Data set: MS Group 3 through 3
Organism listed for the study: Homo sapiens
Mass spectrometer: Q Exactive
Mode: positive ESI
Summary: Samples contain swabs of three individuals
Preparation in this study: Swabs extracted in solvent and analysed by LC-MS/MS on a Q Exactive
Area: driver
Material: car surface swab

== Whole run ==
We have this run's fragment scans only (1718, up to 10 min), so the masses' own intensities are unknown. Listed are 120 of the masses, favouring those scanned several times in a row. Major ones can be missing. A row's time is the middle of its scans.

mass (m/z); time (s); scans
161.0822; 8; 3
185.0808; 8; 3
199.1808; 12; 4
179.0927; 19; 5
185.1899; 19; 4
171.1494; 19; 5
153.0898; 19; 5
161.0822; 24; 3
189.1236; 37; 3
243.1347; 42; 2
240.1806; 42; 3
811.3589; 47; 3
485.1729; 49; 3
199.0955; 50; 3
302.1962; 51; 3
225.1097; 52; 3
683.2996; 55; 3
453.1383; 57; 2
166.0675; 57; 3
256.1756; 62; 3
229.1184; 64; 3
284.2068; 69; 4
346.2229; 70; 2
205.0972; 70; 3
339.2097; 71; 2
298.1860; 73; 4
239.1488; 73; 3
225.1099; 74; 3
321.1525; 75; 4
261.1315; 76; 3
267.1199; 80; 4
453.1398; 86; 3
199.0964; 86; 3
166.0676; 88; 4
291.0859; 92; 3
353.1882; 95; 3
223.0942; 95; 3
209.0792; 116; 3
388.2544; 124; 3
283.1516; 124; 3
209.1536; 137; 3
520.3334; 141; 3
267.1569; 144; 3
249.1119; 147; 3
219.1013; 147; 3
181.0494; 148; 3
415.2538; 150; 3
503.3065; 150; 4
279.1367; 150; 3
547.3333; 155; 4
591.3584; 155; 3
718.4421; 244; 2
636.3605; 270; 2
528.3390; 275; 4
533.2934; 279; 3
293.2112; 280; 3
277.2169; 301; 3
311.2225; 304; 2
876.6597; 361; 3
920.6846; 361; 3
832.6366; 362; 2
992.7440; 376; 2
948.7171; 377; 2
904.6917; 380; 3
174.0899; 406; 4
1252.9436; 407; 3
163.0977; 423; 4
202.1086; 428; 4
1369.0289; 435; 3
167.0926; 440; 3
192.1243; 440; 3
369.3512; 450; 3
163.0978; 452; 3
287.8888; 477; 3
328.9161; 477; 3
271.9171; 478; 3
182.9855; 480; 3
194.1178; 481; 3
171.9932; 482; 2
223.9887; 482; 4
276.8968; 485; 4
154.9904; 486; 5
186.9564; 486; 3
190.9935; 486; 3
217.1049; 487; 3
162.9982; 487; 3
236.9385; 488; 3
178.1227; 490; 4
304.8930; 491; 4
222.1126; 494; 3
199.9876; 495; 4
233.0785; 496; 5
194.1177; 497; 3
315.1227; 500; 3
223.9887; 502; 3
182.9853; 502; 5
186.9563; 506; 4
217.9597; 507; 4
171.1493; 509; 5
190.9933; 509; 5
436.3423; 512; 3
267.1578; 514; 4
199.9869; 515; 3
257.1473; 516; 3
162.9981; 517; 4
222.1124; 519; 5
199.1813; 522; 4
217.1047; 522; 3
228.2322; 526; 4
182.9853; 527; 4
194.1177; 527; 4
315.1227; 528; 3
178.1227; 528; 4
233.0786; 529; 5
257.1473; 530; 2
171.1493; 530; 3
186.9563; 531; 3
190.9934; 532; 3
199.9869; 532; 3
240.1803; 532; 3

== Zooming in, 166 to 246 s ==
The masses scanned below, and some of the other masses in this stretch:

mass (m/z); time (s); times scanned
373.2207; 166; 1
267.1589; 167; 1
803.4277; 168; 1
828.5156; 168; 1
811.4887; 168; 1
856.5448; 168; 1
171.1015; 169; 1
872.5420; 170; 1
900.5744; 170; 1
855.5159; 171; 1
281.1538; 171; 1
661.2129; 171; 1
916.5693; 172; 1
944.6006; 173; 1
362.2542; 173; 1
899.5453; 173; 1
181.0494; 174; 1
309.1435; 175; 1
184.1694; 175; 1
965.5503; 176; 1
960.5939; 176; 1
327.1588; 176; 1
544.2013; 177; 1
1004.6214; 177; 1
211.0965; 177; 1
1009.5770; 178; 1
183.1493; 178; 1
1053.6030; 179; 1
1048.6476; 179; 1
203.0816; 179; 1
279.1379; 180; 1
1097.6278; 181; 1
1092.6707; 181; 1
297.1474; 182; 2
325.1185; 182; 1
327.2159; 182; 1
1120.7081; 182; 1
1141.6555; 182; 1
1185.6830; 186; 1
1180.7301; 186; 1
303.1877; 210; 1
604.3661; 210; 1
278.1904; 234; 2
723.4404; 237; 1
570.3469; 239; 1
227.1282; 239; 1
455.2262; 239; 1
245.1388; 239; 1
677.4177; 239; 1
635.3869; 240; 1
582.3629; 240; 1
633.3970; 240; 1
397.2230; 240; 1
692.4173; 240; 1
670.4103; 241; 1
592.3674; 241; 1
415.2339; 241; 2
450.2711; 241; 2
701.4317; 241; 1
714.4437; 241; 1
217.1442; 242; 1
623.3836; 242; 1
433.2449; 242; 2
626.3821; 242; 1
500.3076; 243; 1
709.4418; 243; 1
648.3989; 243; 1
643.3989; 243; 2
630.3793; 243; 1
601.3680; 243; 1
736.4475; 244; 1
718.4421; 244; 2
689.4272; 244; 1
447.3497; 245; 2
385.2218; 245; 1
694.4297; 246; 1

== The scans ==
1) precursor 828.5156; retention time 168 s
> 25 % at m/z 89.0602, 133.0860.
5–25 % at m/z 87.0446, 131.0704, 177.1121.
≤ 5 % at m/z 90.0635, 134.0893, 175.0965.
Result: [M+NH4]+ of C36H74O19, probably OCCOCCOCCOCCOCCOCCOCCOCCOCCOCCOCCOCCOCCOCCOCCOCCOCCOCCO. (p = 0.70).
Structure candidates for C36H74O19 [M+NH4]+, most likely first:
- 70% OCCOCCOCCOCCOCCOCCOCCOCCOCCOCCOCCOCCOCCOCCOCCOCCOCCOCCO
- 30% not listed
Annotated peaks:
- 87.0446 C4H7O2+
- 89.0602 C4H9O2+ (*CCOCCO)
- 131.0704 C6H11O3+
- 175.0965 C8H15O4+

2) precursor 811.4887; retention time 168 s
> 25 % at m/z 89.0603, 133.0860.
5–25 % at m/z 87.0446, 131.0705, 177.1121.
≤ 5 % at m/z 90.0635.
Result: Elutes with scan 1, and the two masses fit one molecule, C36H74O19, as [M+NH4]+ there and [M+H]+ here. So this ion is probably C36H75O19+.
Annotated peaks:
- 87.0446 C4H7O2+
- 89.0603 C4H9O2+
- 131.0705 C6H11O3+

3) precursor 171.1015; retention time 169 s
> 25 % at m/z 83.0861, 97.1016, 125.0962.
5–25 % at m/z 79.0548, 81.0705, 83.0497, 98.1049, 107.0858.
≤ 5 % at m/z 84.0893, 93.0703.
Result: Composition C9H15O3+; not identified further. (p = 1.00).
Annotated peaks:
- 79.0548 C6H7+ (loss of C3H8O3)
- 81.0705 C6H9+ (loss of C3H6O3)
- 83.0497 C5H7O+ (loss of C4H8O2)
- 83.0861 C6H11+ (loss of C3H4O3)
- 93.0703 C7H9+ (loss of C2H6O3)
- 97.1016 C7H13+ (loss of C2H2O3)
- 107.0858 C8H11+ (loss of CH2O2 + H2O)
- 125.0962 C8H13O+ (loss of CH2O2)

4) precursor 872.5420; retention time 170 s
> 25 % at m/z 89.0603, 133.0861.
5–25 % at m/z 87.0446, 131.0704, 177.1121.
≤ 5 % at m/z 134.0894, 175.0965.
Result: [M+NH4]+ of C38H78O20, probably OCCOCCOCCOCCOCCOCCOCCOCCOCCOCCOCCOCCOCCOCCOCCOCCOCCOCCOCCO. (p = 0.73).
Structure candidates for C38H78O20 [M+NH4]+, most likely first:
- 73% OCCOCCOCCOCCOCCOCCOCCOCCOCCOCCOCCOCCOCCOCCOCCOCCOCCOCCOCCO
- 27% not listed
Annotated peaks:
- 87.0446 C4H7O2+
- 89.0603 C4H9O2+ (*CCOCCO)
- 131.0704 C6H11O3+
- 175.0965 C8H15O4+

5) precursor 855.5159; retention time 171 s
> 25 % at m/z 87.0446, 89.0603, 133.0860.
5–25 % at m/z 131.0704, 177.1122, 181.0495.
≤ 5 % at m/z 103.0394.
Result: Elutes with scan 4, and the two masses fit one molecule, C38H78O20, as [M+NH4]+ there and [M+H]+ here. The ion is then C38H79O20+.
Structure candidates for C38H78O20 [M+H]+, most likely first:
- 39% OCCOCCOCCOCCOCCOCCOCCOCCOCCOCCOCCOCCOCCOCCOCCOCCOCCOCCOCCO
- 61% not listed
Annotated peaks:
- 87.0446 C4H7O2+
- 89.0603 C4H9O2+
- 103.0394 C4H7O3+
- 131.0704 C6H11O3+
- 181.0495 C9H9O4+

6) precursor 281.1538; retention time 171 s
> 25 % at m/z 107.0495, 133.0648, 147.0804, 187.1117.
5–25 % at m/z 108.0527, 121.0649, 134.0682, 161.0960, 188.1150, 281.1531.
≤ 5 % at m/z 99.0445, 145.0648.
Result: Composition C19H21O2+; not identified further. (p = 0.98).
Annotated peaks:
- 99.0445 C5H7O2+
- 107.0495 C7H7O+
- 121.0649 C8H9O+
- 133.0648 C9H9O+
- 145.0648 C10H9O+
- 147.0804 C10H11O+
- 161.0960 C11H13O+
- 187.1117 C13H15O+ (loss of C6H6O)
- 281.1531 precursor

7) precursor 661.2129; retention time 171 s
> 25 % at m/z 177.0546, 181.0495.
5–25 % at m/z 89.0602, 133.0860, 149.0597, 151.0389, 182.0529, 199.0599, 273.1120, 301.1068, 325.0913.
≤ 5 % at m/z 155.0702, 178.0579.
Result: Composition C32H37O15+; not identified further. (p = 0.98).
Annotated peaks:
- 89.0602 C4H9O2+
- 149.0597 C9H9O2+
- 151.0389 C8H7O3+
- 155.0702 C8H11O3+
- 177.0546 C10H9O3+
- 181.0495 C9H9O4+
- 199.0599 C9H11O5+
- 273.1120 C16H17O4+
- 301.1068 C17H17O5+
- 325.0913 C15H17O8+

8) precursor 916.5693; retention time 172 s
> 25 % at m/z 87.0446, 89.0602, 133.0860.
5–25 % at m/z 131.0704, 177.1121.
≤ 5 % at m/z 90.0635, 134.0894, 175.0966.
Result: [M+NH4]+ of C40H82O21, probably OCCOCCOCCOCCOCCOCCOCCOCCOCCOCCOCCOCCOCCOCCOCCOCCOCCOCCOCCOCCO. (p = 0.77).
Structure candidates for C40H82O21 [M+NH4]+, most likely first:
- 77% OCCOCCOCCOCCOCCOCCOCCOCCOCCOCCOCCOCCOCCOCCOCCOCCOCCOCCOCCOCCO
- 23% not listed
Annotated peaks:
- 87.0446 C4H7O2+
- 89.0602 C4H9O2+ (*CCOCCO)
- 131.0704 C6H11O3+
- 175.0966 C8H15O4+

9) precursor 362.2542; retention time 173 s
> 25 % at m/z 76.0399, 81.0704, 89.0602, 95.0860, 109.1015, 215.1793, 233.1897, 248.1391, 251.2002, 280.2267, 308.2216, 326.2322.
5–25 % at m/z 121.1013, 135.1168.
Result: Likely formula C18H35NO6 ([M+H]+, ion C18H36NO6+). (p = 0.98).
Structure candidates for C18H35NO6 [M+H]+, most likely first:
- 16% O=C(O)CNC(=O)CCCCCCCC(O)C(O)CCCCCCO (in silico)
- 84% not listed
Annotated peaks:
- 76.0399 C2H6NO2+
- 81.0704 C6H9+
- 89.0602 C4H9O2+
- 95.0860 C7H11+
- 109.1015 C8H13+
- 121.1013 C9H13+
- 135.1168 C10H15+
- 215.1793 C16H23+
- 233.1897 C16H25O+
- 251.2002 C16H27O2+
- 280.2267 C17H30NO2+
- 308.2216 C18H30NO3+ (loss of 3 H2O)
- 326.2322 C18H32NO4+ (loss of 2 H2O)

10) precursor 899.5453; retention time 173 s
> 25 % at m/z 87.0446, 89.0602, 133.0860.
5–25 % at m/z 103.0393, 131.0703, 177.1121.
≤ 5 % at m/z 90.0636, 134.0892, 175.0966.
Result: Comes out with scan 8, and together they fit one molecule, C40H82O21, as [M+NH4]+ there and [M+H]+ here. That would make the ion C40H83O21+.
Annotated peaks:
- 87.0446 C4H7O2+
- 89.0602 C4H9O2+
- 103.0393 C4H7O3+
- 131.0703 C6H11O3+
- 175.0966 C8H15O4+

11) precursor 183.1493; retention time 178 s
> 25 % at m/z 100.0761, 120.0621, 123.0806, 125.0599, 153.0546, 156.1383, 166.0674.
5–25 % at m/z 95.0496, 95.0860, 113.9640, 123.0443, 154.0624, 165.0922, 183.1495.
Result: Ion formula probably C10H19N2O+. Some main peaks are unassigned, so the spectrum may be mixed.

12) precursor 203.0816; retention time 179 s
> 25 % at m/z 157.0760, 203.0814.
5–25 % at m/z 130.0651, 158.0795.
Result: Composition C11H11N2O2+; not identified further. (p = 1.00).
Annotated peaks:
- 130.0651 C9H8N+ (loss of C2H3NO2)
- 157.0760 C10H9N2+ (loss of CH2O2)
- 203.0814 precursor

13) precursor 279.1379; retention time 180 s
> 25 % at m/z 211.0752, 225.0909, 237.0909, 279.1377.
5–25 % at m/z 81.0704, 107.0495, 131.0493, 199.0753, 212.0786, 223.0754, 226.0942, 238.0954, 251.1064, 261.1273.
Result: Composition C19H19O2+; not identified further. (p = 1.00).
Annotated peaks:
- 81.0704 C6H9+
- 107.0495 C7H7O+
- 131.0493 C9H7O+
- 199.0753 C13H11O2+ (loss of C6H8)
- 211.0752 C14H11O2+ (loss of C5H8)
- 223.0754 C15H11O2+ (loss of C4H8)
- 225.0909 C15H13O2+ (loss of C4H6)
- 237.0909 C16H13O2+ (loss of C3H6)
- 251.1064 C17H15O2+ (loss of C2H4)
- 261.1273 C19H17O+ (loss of H2O)
- 279.1377 precursor

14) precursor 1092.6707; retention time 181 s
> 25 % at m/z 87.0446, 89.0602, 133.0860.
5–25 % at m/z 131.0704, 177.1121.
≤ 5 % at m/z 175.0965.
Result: [M+NH4]+ of C48H98O25, probably OCCOCCOCCOCCOCCOCCOCCOCCOCCOCCOCCOCCOCCOCCOCCOCCOCCOCCOCCOCCOCCOCCOCCOCCO. (p = 0.71).
Structure candidates for C48H98O25 [M+NH4]+, most likely first:
- 71% OCCOCCOCCOCCOCCOCCOCCOCCOCCOCCOCCOCCOCCOCCOCCOCCOCCOCCOCCOCCOCCOCCOCCOCCO
- 29% not listed
Annotated peaks:
- 87.0446 C4H7O2+
- 89.0602 C4H9O2+ (*CCOCCO)
- 131.0704 C6H11O3+
- 175.0965 C8H15O4+

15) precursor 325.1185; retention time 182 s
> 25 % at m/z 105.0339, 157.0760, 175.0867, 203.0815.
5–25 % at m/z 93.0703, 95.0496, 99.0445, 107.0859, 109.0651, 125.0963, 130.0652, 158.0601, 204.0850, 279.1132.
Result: Likely formula C18H16N2O4 ([M+H]+, ion C18H17N2O4+). (p = 0.82).
Annotated peaks:
- 93.0703 C7H9+
- 95.0496 C6H7O+
- 99.0445 C5H7O2+
- 105.0339 C7H5O+
- 107.0859 C8H11+
- 109.0651 C7H9O+
- 130.0652 C9H8N+
- 157.0760 C10H9N2+
- 158.0601 C10H8NO+
- 175.0867 C10H11N2O+
- 203.0815 C11H11N2O2+
- 279.1132 C17H15N2O2+ (loss of CH2O2)

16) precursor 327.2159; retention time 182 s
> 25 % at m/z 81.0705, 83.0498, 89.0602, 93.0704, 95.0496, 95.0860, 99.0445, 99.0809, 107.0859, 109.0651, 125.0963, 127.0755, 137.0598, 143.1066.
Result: Likely formula C18H30O5 ([M+H]+, ion C18H31O5+). (p = 0.94).
Annotated peaks:
- 81.0705 C6H9+
- 83.0498 C5H7O+
- 93.0704 C7H9+
- 95.0496 C6H7O+
- 95.0860 C7H11+
- 99.0445 C5H7O2+
- 99.0809 C6H11O+
- 107.0859 C8H11+
- 109.0651 C7H9O+
- 125.0963 C8H13O+
- 127.0755 C7H11O2+
- 137.0598 C8H9O2+
- 143.1066 C8H15O2+

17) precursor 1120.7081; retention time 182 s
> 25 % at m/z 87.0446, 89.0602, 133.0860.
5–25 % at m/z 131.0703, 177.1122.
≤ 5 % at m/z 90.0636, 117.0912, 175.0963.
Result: Fragments with one fitting formula: 131.0703 C6H11O3+, 89.0602 C4H9O2+, 87.0446 C4H7O2+. Possible markers: 89.0602 (polyethylene glycol unit).

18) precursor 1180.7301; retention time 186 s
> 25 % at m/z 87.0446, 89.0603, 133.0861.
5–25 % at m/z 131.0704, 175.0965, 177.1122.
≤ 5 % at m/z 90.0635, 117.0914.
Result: [M+NH4]+ of C52H106O27; best candidate, uncertain: OCCOCCOCCOCCOCCOCCOCCOCCOCCOCCOCCOCCOCCOCCOCCOCCOCCOCCOCCOCCOCCOCCOCCOCCOCCOCCO. (p = 0.56).
Structure candidates for C52H106O27 [M+NH4]+, most likely first:
- 56% OCCOCCOCCOCCOCCOCCOCCOCCOCCOCCOCCOCCOCCOCCOCCOCCOCCOCCOCCOCCOCCOCCOCCOCCOCCOCCO
- 44% not listed
Annotated peaks:
- 87.0446 C4H7O2+
- 89.0603 C4H9O2+
- 117.0914 C6H13O2+
- 131.0704 C6H11O3+
- 175.0965 C8H15O4+

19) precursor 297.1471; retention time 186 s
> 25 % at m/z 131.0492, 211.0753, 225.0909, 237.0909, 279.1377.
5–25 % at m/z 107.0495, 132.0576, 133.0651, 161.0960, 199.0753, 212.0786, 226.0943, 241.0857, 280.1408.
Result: Likely formula C19H20O3 ([M+H]+, ion C19H21O3+). (p = 0.98).
Structure candidates for C19H20O3 [M+H]+, most likely first:
- 6% Acerogenin L, O=C1CCCCc2ccc(cc2)Oc2cc(ccc2O)CC1
- 4% Oc1ccc2cc1Oc1ccc(cc1)CCC(O)CCC=C2 (in silico)
- 90% not listed
Annotated peaks:
- 107.0495 C7H7O+
- 131.0492 C9H7O+
- 132.0576 C9H8O+•
- 133.0651 C9H9O+
- 161.0960 C11H13O+
- 199.0753 C13H11O2+ (loss of C6H10O)
- 211.0753 C14H11O2+ (loss of C5H10O)
- 225.0909 C15H13O2+ (loss of C4H8O)
- 237.0909 C16H13O2+ (loss of C3H8O)
- 241.0857 C15H13O3+ (loss of C4H8)
- 279.1377 C19H19O2+ (loss of H2O)

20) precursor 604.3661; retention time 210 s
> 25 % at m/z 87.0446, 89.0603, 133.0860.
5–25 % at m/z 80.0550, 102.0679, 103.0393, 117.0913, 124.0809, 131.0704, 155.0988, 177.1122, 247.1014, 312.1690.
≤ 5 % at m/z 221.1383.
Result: Fragments with one fitting formula: 131.0704 C6H11O3+, 117.0913 C6H13O2+, 103.0393 C4H7O3+, 89.0603 C4H9O2+, 87.0446 C4H7O2+. Possible markers: 89.0603 (polyethylene glycol unit). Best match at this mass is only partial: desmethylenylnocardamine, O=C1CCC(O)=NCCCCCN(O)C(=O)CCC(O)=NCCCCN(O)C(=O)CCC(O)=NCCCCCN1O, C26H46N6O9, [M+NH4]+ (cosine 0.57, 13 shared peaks).

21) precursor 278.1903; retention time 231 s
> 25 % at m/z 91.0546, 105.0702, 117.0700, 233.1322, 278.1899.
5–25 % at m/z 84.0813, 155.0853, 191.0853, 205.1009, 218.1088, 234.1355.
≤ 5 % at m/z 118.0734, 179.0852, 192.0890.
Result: Neutral formula C20H23N ([M+H]+); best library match Amitriptyline, SMILES c1cccc2c1CCc1ccccc1C2=CCCN(C)C.
Annotated peaks:
- 84.0813 C5H10N+
- 91.0546 C7H7+ benzyl/tropylium
- 105.0702 C8H9+
- 117.0700 C9H9+
- 155.0853 C12H11+
- 179.0852 C14H11+ (loss of C6H13N)
- 191.0853 C15H11+ (loss of C5H13N)
- 205.1009 C16H13+ (*C=C1c2ccccc2CCc2ccccc21)
- 218.1088 C17H14+•
- 233.1322 C18H17+ (loss of C2H7N)
- 278.1899 precursor

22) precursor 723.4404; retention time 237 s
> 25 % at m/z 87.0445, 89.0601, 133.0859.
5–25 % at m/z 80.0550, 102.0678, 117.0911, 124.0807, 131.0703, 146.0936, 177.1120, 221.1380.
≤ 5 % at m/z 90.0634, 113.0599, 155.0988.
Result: Fragments with one fitting formula: 117.0911 C6H13O2+, 89.0601 C4H9O2+, 87.0445 C4H7O2+. Possible markers: 89.0601 (polyethylene glycol unit).

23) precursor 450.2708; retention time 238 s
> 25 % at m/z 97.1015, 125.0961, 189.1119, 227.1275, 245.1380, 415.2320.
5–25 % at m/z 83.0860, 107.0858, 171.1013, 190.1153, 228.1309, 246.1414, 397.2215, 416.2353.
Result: Ion formula probably C21H40NO9+.
Annotated peaks:
- 83.0860 C6H11+
- 97.1015 C7H13+
- 107.0858 C8H11+
- 125.0961 C8H13O+
- 171.1013 C9H15O3+
- 189.1119 C9H17O4+
- 227.1275 C12H19O4+
- 245.1380 C12H21O5+
- 397.2215 C21H33O7+ (loss of 2 H2O + NH3)
- 415.2320 C21H35O8+ (loss of H2O + NH3)

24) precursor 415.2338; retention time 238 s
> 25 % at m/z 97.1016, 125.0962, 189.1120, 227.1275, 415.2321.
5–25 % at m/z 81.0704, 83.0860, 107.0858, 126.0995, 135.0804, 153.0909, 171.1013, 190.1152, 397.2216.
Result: Composition C21H35O8+; not identified further. (p = 0.94).
Annotated peaks:
- 81.0704 C6H9+
- 83.0860 C6H11+
- 97.1016 C7H13+
- 107.0858 C8H11+
- 125.0962 C8H13O+
- 135.0804 C9H11O+
- 153.0909 C9H13O2+
- 171.1013 C9H15O3+
- 189.1120 C9H17O4+
- 227.1275 C12H19O4+
- 397.2216 C21H33O7+ (loss of H2O)
- 415.2321 precursor

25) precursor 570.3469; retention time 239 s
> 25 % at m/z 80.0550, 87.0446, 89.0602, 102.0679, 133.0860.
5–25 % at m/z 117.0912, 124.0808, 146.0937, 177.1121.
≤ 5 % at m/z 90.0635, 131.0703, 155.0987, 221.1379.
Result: Fragments with one fitting formula: 117.0912 C6H13O2+, 89.0602 C4H9O2+, 87.0446 C4H7O2+. Possible markers: 89.0602 (polyethylene glycol unit).

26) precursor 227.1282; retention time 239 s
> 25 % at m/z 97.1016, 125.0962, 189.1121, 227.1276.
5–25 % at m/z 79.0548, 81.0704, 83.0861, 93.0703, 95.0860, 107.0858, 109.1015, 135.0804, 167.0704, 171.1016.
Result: Composition C12H19O4+; not identified further. May be an in-source fragment. (p = 1.00).
Annotated peaks:
- 79.0548 C6H7+
- 81.0704 C6H9+
- 83.0861 C6H11+
- 93.0703 C7H9+
- 95.0860 C7H11+
- 97.1016 C7H13+
- 107.0858 C8H11+
- 109.1015 C8H13+
- 125.0962 C8H13O+
- 135.0804 C9H11O+ (loss of C3H8O3)
- 167.0704 C9H11O3+ (loss of C3H8O)
- 171.1016 C9H15O3+ (loss of C3H4O)
- 189.1121 C9H17O4+ (loss of C3H2)
- 227.1276 precursor

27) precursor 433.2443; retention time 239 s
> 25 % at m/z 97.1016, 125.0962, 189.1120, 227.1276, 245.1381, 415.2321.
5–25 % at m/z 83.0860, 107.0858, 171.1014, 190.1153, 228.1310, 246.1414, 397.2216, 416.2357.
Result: Ion formula probably C21H37O9+.
Annotated peaks:
- 83.0860 C6H11+
- 97.1016 C7H13+
- 107.0858 C8H11+
- 125.0962 C8H13O+
- 171.1014 C9H15O3+
- 189.1120 C9H17O4+
- 227.1276 C12H19O4+
- 245.1381 C12H21O5+
- 397.2216 C21H33O7+ (loss of 2 H2O)
- 415.2321 C21H35O8+ (loss of H2O)

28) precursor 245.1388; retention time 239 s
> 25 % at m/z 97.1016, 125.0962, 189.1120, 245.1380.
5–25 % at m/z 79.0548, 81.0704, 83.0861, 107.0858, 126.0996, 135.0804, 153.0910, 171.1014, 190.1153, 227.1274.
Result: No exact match. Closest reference: Diethyl 2-methyl-3-oxosuccinate, CCOC(=O)C(=O)C(C)C(=O)OCC ([M+H]+ 203.0914), shifted by +42.0470 (+C3H6). 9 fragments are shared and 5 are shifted. Ion C12H21O5+, neutral C12H20O5. Treat the relationship as a lead only.
Annotated peaks:
- 79.0548 C6H7+
- 81.0704 C6H9+
- 83.0861 C6H11+
- 97.1016 C7H13+
- 107.0858 C8H11+
- 125.0962 C8H13O+
- 135.0804 C9H11O+
- 153.0910 C9H13O2+ (loss of C3H8O3)
- 171.1014 C9H15O3+ (loss of C3H6O2)
- 189.1120 C9H17O4+ (loss of C3H4O)
- 245.1380 precursor

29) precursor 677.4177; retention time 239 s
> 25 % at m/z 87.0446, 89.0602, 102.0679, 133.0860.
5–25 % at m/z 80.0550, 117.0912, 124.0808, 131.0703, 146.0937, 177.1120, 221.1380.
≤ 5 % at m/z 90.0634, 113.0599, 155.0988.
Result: Fragments with one fitting formula: 131.0703 C6H11O3+, 117.0912 C6H13O2+, 89.0602 C4H9O2+, 87.0446 C4H7O2+. Possible markers: 89.0602 (polyethylene glycol unit).

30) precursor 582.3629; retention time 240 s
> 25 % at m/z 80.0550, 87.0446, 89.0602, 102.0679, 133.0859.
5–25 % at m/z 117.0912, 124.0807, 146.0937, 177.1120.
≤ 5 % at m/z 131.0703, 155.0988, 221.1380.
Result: Fragments with one fitting formula: 117.0912 C6H13O2+, 89.0602 C4H9O2+, 87.0446 C4H7O2+. Possible markers: 89.0602 (polyethylene glycol unit).

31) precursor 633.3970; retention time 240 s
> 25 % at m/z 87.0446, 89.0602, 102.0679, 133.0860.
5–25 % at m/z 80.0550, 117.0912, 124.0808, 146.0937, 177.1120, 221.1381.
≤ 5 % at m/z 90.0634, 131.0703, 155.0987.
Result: Fragments with one fitting formula: 117.0912 C6H13O2+, 89.0602 C4H9O2+, 87.0446 C4H7O2+. Possible markers: 89.0602 (polyethylene glycol unit).

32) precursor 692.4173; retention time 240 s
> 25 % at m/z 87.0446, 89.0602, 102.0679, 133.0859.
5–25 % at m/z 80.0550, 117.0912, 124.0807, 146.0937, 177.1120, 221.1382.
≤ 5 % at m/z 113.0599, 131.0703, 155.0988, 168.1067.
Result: Fragments with one fitting formula: 117.0912 C6H13O2+, 89.0602 C4H9O2+, 87.0446 C4H7O2+. Possible markers: 89.0602 (polyethylene glycol unit).

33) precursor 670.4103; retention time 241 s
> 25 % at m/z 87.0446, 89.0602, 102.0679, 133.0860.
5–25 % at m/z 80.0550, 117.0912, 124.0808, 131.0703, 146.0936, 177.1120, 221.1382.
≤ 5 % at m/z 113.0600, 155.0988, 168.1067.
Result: Fragments with one fitting formula: 117.0912 C6H13O2+, 89.0602 C4H9O2+, 87.0446 C4H7O2+. Possible markers: 89.0602 (polyethylene glycol unit).

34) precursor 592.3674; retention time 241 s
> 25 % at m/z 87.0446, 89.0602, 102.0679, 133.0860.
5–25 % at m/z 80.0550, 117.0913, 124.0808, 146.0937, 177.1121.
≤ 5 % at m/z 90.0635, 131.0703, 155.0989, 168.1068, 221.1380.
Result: Fragments with one fitting formula: 117.0913 C6H13O2+, 89.0602 C4H9O2+, 87.0446 C4H7O2+. Possible markers: 89.0602 (polyethylene glycol unit).

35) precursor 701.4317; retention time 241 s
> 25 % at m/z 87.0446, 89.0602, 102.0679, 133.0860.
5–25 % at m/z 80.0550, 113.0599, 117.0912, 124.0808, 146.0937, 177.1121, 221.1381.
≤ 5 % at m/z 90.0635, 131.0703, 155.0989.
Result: Fragments with one fitting formula: 117.0912 C6H13O2+, 113.0599 C6H9O2+, 89.0602 C4H9O2+, 87.0446 C4H7O2+. Possible markers: 89.0602 (polyethylene glycol unit).

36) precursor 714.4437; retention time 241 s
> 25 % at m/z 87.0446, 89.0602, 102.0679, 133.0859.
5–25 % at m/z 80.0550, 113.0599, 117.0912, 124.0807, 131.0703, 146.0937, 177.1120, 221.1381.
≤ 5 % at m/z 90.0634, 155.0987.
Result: Fragments with one fitting formula: 117.0912 C6H13O2+, 113.0599 C6H9O2+, 89.0602 C4H9O2+, 87.0446 C4H7O2+. Possible markers: 89.0602 (polyethylene glycol unit).

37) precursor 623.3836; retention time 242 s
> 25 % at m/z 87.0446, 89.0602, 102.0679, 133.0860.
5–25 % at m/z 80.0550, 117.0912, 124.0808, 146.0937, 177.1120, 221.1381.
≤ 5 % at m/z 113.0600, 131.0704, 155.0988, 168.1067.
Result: Fragments with one fitting formula: 117.0912 C6H13O2+, 89.0602 C4H9O2+, 87.0446 C4H7O2+. Possible markers: 89.0602 (polyethylene glycol unit).

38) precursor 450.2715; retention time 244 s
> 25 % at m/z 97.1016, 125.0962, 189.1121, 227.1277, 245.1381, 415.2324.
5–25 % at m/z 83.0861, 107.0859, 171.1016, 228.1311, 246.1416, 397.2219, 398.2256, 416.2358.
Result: Ion formula probably C21H40NO9+.
Annotated peaks:
- 83.0861 C6H11+
- 97.1016 C7H13+
- 107.0859 C8H11+
- 125.0962 C8H13O+
- 171.1016 C9H15O3+
- 189.1121 C9H17O4+
- 227.1277 C12H19O4+
- 245.1381 C12H21O5+
- 397.2219 C21H33O7+ (loss of 2 H2O + NH3)
- 415.2324 C21H35O8+ (loss of H2O + NH3)

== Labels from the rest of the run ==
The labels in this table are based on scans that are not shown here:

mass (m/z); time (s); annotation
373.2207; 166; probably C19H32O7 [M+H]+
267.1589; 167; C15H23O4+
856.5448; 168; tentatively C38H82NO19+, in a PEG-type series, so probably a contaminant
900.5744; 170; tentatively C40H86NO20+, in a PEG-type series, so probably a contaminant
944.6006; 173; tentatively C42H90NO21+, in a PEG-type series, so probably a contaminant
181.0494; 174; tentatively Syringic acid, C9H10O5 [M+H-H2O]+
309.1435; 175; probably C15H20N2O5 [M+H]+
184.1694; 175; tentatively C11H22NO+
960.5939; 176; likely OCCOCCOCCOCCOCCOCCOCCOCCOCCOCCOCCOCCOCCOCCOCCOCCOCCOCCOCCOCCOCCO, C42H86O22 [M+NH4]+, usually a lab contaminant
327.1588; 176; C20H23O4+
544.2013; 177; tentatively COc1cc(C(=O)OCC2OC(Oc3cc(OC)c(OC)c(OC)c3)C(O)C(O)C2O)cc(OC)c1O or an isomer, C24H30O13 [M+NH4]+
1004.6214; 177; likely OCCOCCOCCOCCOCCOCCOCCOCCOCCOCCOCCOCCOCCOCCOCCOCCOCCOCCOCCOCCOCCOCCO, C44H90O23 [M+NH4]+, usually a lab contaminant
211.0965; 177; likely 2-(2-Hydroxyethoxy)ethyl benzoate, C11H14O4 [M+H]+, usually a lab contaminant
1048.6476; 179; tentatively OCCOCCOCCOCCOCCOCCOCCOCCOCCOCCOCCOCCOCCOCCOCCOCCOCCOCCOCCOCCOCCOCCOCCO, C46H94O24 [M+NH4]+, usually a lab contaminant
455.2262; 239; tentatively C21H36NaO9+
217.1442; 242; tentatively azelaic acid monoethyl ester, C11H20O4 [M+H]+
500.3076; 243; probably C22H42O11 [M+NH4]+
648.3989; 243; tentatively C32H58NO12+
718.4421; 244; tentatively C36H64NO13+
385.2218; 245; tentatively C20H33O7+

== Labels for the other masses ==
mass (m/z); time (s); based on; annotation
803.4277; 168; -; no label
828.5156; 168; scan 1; likely OCCOCCOCCOCCOCCOCCOCCOCCOCCOCCOCCOCCOCCOCCOCCOCCOCCOCCO, C36H74O19 [M+NH4]+, usually a lab contaminant
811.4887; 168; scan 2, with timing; probably [M+H]+ of the molecule that gives 828.5156 (C36H74O19), usually a lab contaminant
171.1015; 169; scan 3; C9H15O3+
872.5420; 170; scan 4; likely OCCOCCOCCOCCOCCOCCOCCOCCOCCOCCOCCOCCOCCOCCOCCOCCOCCOCCOCCO, C38H78O20 [M+NH4]+, usually a lab contaminant
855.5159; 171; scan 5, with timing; probably [M+H]+ of the molecule that gives 872.5420 (C38H78O20), usually a lab contaminant
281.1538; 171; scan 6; C19H21O2+
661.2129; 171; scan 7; C32H37O15+
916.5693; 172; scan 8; likely OCCOCCOCCOCCOCCOCCOCCOCCOCCOCCOCCOCCOCCOCCOCCOCCOCCOCCOCCOCCO, C40H82O21 [M+NH4]+, usually a lab contaminant
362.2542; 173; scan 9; probably C18H35NO6 [M+H]+
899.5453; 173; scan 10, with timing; probably [M+H]+ of the molecule that gives 916.5693 (C40H82O21), usually a lab contaminant
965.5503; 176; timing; probably [M+Na]+ of the molecule that gives 960.5939 (C42H86O22), usually a lab contaminant
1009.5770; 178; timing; probably [M+Na]+ of the molecule that gives 1004.6214 (C44H90O23), usually a lab contaminant
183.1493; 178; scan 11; tentatively C10H19N2O+ (the spectrum may be mixed)
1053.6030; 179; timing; probably [M+Na]+ of the molecule that gives 1048.6476 (C46H94O24), usually a lab contaminant
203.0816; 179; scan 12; C11H11N2O2+
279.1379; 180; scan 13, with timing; probably [M+H-H2O]+ of the molecule that gives 297.1474 (C19H20O3)
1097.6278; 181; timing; probably [M+Na]+ of the molecule that gives 1092.6707 (C48H98O25), usually a lab contaminant
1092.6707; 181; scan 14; likely OCCOCCOCCOCCOCCOCCOCCOCCOCCOCCOCCOCCOCCOCCOCCOCCOCCOCCOCCOCCOCCOCCOCCOCCO, C48H98O25 [M+NH4]+, usually a lab contaminant
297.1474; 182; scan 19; probably C19H20O3 [M+H]+
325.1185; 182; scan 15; probably C18H16N2O4 [M+H]+
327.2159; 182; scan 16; probably C18H30O5 [M+H]+
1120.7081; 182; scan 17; no label
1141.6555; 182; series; likely an ethoxylated polymer, in a series 44.026 Da apart in neutral mass
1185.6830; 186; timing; probably [M+Na]+ of the molecule that gives 1180.7301 (C52H106O27), usually a lab contaminant
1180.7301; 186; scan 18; tentatively OCCOCCOCCOCCOCCOCCOCCOCCOCCOCCOCCOCCOCCOCCOCCOCCOCCOCCOCCOCCOCCOCCOCCOCCOCCOCCO, C52H106O27 [M+NH4]+, usually a lab contaminant
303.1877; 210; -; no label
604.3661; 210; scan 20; no label
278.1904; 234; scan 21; putatively Amitriptyline, C20H23N [M+H]+
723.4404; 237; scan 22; no label
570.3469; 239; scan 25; no label
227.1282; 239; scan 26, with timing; probably [M+H-H2O]+ of the molecule that gives 245.1388 (C12H20O5)
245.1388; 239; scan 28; probably C12H20O5 [M+H]+
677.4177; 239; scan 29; no label
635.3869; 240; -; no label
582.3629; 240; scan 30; no label
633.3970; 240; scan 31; no label
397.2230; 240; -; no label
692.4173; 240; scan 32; no label
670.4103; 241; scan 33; no label
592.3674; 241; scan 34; no label
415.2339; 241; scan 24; C21H35O8+
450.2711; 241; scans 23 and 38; tentatively C21H40NO9+
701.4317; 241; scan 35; no label
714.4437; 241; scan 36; no label
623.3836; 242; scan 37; no label
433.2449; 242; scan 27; tentatively C21H37O9+
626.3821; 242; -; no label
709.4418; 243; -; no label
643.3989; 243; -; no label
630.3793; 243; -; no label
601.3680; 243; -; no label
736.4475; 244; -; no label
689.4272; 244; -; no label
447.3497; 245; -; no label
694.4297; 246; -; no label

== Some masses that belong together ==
- At 168 s, 2 masses probably come from one molecule, likely OCCOCCOCCOCCOCCOCCOCCOCCOCCOCCOCCOCCOCCOCCOCCOCCOCCOCCO (C36H74O19), usually a lab contaminant: 828.5156 [M+NH4]+ and 811.4887 [M+H]+.
- At 170 s, 2 masses probably come from one molecule, likely OCCOCCOCCOCCOCCOCCOCCOCCOCCOCCOCCOCCOCCOCCOCCOCCOCCOCCOCCO (C38H78O20), usually a lab contaminant: 872.5420 [M+NH4]+ and 855.5159 [M+H]+.
- At 172 s, 2 masses probably come from one molecule, likely OCCOCCOCCOCCOCCOCCOCCOCCOCCOCCOCCOCCOCCOCCOCCOCCOCCOCCOCCOCCO (C40H82O21), usually a lab contaminant: 916.5693 [M+NH4]+ and 899.5453 [M+H]+.
- At 176 s, 2 masses probably come from one molecule, likely OCCOCCOCCOCCOCCOCCOCCOCCOCCOCCOCCOCCOCCOCCOCCOCCOCCOCCOCCOCCOCCO (C42H86O22), usually a lab contaminant: 960.5939 [M+NH4]+ and 965.5503 [M+Na]+.
- At 177 s, 2 masses probably come from one molecule, likely OCCOCCOCCOCCOCCOCCOCCOCCOCCOCCOCCOCCOCCOCCOCCOCCOCCOCCOCCOCCOCCOCCO (C44H90O23), usually a lab contaminant: 1004.6214 [M+NH4]+ and 1009.5770 [M+Na]+.
- At 179 s, 2 masses probably come from one molecule, tentatively OCCOCCOCCOCCOCCOCCOCCOCCOCCOCCOCCOCCOCCOCCOCCOCCOCCOCCOCCOCCOCCOCCOCCO (C46H94O24), usually a lab contaminant: 1048.6476 [M+NH4]+ and 1053.6030 [M+Na]+.
- At 181 s, 2 masses probably come from one molecule, likely OCCOCCOCCOCCOCCOCCOCCOCCOCCOCCOCCOCCOCCOCCOCCOCCOCCOCCOCCOCCOCCOCCOCCOCCO (C48H98O25), usually a lab contaminant: 1092.6707 [M+NH4]+ and 1097.6278 [M+Na]+.
- At 182 s, 2 masses probably come from one molecule, C19H20O3: 297.1474 [M+H]+ and 279.1379 [M+H-H2O]+.
- At 186 s, 2 masses probably come from one molecule, tentatively OCCOCCOCCOCCOCCOCCOCCOCCOCCOCCOCCOCCOCCOCCOCCOCCOCCOCCOCCOCCOCCOCCOCCOCCOCCOCCO (C52H106O27), usually a lab contaminant: 1180.7301 [M+NH4]+ and 1185.6830 [M+Na]+.
- At 239 s, 2 masses probably come from one molecule, C12H20O5: 245.1388 [M+H]+ and 227.1282 [M+H-H2O]+.